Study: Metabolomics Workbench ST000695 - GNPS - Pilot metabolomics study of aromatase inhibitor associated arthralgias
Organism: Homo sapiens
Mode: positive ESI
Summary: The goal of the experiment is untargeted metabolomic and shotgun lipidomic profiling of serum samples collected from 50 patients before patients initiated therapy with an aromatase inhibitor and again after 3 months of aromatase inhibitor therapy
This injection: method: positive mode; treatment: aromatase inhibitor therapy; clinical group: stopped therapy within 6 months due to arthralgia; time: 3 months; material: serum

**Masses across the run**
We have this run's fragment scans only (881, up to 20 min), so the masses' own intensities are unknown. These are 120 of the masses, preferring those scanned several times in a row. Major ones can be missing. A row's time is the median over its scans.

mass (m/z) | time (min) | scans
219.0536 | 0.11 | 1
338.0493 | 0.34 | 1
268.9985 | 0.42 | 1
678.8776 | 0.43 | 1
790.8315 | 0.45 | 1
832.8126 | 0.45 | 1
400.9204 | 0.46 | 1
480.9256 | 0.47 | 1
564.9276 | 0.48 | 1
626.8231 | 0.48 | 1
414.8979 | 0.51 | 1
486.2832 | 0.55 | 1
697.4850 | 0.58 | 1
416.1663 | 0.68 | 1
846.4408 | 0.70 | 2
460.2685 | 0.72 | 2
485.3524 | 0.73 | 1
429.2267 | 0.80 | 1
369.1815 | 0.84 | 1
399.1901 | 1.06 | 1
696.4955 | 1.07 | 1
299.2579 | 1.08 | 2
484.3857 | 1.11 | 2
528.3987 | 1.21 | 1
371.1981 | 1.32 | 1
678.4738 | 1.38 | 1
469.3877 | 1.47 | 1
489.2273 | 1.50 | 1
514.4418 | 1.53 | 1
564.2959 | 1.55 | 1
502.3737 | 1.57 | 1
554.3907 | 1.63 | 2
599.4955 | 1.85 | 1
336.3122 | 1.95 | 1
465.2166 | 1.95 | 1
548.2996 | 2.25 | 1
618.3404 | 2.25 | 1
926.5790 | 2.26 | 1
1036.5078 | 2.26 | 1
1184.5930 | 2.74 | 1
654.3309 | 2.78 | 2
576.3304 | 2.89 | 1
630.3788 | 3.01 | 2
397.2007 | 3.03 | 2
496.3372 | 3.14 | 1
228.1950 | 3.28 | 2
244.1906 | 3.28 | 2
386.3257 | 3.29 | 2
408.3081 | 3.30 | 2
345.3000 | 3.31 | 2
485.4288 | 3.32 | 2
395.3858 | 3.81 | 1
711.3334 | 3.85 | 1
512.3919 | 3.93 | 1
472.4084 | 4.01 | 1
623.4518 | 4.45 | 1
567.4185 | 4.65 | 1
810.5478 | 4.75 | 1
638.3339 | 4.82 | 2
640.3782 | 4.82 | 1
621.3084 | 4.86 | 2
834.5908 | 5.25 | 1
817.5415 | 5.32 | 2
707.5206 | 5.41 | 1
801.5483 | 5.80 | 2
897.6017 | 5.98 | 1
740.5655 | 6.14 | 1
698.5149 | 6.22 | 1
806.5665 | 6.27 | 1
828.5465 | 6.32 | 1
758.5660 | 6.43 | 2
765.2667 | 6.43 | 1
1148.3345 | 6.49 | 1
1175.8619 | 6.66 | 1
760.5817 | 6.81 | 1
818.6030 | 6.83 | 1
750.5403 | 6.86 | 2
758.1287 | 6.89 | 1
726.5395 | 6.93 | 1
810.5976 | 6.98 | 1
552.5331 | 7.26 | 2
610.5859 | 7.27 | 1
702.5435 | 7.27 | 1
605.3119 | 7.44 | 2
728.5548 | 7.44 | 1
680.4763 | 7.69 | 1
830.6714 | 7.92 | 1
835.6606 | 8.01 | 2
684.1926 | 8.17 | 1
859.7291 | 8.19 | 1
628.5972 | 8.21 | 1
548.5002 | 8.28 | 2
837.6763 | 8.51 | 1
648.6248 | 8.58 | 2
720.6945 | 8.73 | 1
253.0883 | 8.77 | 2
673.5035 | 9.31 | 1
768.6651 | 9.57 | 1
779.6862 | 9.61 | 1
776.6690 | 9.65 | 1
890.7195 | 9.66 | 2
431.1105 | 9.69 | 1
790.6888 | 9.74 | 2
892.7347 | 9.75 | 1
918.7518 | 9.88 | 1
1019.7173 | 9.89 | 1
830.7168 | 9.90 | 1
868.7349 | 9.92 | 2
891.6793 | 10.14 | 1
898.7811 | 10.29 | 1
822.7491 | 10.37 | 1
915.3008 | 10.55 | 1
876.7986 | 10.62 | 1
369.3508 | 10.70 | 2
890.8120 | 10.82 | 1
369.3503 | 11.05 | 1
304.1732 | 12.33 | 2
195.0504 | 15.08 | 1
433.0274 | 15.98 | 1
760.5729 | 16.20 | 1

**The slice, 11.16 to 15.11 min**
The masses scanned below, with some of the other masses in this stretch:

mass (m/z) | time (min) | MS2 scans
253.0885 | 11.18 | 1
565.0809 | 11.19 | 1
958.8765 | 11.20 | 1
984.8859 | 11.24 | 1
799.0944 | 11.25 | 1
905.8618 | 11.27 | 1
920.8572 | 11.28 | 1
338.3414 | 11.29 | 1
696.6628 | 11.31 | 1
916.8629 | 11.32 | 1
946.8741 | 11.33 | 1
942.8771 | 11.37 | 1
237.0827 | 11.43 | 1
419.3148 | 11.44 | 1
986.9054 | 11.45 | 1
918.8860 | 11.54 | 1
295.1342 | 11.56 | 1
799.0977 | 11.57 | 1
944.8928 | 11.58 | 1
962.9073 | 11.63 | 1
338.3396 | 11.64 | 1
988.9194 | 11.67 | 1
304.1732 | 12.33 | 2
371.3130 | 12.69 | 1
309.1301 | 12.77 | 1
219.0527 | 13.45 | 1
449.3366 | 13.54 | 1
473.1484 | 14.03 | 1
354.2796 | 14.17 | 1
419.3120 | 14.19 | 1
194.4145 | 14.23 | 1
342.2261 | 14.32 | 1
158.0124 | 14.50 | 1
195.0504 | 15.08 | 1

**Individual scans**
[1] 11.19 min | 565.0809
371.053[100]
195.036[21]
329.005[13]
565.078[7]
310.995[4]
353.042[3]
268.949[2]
Tentative formulas, best first: C16H27N2O16P2+ 0.25; C27H22N2O8PS+ 0.13.

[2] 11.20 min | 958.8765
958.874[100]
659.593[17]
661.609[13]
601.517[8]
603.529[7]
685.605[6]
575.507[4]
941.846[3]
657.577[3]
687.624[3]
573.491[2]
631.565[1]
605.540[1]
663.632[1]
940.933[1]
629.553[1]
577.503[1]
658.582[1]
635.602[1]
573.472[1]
Ion formula C61H116NO6+; adduct and structure open.

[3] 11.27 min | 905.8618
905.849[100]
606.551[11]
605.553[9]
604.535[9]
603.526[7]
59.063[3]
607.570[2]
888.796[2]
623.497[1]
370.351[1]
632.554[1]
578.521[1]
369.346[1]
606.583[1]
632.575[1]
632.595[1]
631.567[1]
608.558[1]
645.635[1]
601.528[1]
Best ion formula, uncertain: C57H113N2O5+. This ion alone may not settle the call.

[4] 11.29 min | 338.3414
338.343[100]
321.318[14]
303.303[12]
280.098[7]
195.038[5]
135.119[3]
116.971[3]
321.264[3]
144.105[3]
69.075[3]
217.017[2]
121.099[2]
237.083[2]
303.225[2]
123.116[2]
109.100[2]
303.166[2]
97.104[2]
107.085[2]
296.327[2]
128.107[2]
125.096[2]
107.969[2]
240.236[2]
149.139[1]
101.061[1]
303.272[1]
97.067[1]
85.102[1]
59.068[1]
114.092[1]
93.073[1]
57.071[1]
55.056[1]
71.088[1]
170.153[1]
Likely the lipid FA 22:1 amide (C22H43NO, [M+H]+).

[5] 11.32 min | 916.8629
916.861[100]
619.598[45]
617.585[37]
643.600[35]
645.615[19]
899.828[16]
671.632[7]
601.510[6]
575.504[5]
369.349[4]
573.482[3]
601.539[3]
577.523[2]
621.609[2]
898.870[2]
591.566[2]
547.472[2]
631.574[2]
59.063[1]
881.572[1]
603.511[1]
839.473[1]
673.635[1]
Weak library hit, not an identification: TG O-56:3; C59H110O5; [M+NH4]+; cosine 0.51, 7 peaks.

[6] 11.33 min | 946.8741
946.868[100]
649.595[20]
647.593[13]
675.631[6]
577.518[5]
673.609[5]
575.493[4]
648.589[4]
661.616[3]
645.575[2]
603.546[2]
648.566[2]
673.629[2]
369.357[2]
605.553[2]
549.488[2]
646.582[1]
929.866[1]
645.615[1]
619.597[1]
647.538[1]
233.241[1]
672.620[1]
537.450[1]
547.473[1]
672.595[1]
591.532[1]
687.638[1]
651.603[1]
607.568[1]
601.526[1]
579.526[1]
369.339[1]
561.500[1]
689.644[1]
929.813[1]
Best ion formula, uncertain: C60H114NO6+. What was isolated is the M+2 isotope of that ion.

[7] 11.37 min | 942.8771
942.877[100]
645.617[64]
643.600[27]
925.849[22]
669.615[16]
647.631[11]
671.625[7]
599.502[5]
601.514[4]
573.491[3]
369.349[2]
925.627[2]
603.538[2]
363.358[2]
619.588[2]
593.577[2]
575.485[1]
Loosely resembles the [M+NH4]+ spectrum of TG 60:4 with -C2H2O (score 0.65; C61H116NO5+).

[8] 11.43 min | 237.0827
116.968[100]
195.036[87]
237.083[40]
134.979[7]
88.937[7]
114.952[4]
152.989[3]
Likely inorganic or metal-containing ion.

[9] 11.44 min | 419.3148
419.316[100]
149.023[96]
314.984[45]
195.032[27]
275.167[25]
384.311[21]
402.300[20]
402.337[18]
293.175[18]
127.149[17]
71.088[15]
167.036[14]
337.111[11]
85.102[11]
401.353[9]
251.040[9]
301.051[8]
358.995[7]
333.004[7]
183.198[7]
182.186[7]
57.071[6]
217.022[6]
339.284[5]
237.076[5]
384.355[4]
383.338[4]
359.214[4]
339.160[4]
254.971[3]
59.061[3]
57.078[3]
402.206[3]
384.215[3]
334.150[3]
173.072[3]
Likely Diisononyl phthalate, CC(C)CCCCCCOC(=O)c1ccccc1C(=O)OCCCCCCC(C)C or a close isomer (C26H42O4, [M+H]+).

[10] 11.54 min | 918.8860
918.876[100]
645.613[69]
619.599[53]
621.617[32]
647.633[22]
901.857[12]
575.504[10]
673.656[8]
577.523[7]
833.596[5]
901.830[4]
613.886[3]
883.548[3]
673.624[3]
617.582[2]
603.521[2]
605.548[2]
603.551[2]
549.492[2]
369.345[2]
Ion formula C59H116NO5+; adduct and structure open. A better scan would help confirm this.
Assigned peaks:
- m/z 918.876 C59H116NO5+ precursor
- m/z 901.857 C59H113O5+ (NH3 lost)
- m/z 673.656 C45H85O3+
- m/z 647.633 C43H83O3+
- m/z 621.617 C41H81O3+
- m/z 619.599 C41H79O3+
- m/z 577.523 C37H69O4+

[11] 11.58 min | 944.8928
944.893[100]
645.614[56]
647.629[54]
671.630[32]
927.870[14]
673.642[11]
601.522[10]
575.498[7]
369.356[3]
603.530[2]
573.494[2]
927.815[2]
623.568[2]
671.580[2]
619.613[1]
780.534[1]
Losses from the precursor: NH3 to 927.870. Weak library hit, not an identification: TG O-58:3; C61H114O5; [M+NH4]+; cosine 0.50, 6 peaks.

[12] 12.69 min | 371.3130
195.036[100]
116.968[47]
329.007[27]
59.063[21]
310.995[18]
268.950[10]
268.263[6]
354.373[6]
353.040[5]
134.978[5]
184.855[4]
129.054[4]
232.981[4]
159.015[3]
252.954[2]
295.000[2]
Best ion formula, uncertain: C22H43O4+. This spectrum alone may not be enough to confirm it. Much of the strong signal is not assigned to this ion.

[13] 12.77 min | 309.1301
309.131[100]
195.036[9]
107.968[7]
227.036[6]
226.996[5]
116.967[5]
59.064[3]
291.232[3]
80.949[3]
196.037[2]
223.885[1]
Best ion formula, uncertain: C14H22NaO6+. This ion alone may not settle the call.

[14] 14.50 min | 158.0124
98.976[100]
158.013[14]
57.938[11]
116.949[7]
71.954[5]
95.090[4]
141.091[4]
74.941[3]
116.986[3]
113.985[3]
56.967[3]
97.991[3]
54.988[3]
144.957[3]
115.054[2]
Likely inorganic or metal-containing ion.

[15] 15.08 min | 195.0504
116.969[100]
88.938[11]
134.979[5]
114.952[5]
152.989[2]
Likely inorganic or metal-containing ion.

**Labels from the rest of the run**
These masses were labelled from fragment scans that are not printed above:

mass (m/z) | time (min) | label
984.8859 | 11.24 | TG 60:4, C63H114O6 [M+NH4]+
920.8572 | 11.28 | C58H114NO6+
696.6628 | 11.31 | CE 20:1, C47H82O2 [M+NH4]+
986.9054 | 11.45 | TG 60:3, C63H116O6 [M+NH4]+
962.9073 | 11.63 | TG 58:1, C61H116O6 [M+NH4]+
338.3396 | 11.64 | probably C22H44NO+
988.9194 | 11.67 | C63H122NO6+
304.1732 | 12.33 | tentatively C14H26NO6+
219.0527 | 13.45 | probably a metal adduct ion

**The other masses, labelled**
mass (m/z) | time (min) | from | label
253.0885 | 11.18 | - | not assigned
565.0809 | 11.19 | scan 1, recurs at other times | not assigned (perhaps background, or a peak's tail)
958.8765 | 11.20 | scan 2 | probably C61H116NO6+
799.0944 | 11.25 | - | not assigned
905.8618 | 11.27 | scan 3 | tentatively C57H113N2O5+
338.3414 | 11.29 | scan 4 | likely FA 22:1 amide, C22H43NO [M+H]+, usually a lab contaminant
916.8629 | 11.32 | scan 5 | not assigned
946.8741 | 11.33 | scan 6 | perhaps an isotope peak of C60H114NO6+
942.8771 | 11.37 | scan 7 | not assigned
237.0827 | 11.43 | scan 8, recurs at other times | probably an inorganic or metal-containing ion (perhaps background, or a peak's tail)
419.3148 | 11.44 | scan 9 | likely Diisononyl phthalate or an isomer, C26H42O4 [M+H]+, usually a lab contaminant
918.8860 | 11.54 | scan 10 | probably C59H116NO5+
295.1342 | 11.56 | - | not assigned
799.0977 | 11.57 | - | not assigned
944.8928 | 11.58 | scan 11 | not assigned
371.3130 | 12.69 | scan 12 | tentatively C22H43O4+ (the spectrum may be mixed)
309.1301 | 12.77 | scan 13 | tentatively C14H22NaO6+
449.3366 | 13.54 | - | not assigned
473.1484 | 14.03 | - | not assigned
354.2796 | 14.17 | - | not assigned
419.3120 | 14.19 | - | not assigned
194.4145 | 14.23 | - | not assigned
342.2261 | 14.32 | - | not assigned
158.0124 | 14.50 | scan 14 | probably an inorganic or metal-containing ion
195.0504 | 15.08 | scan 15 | probably an inorganic or metal-containing ion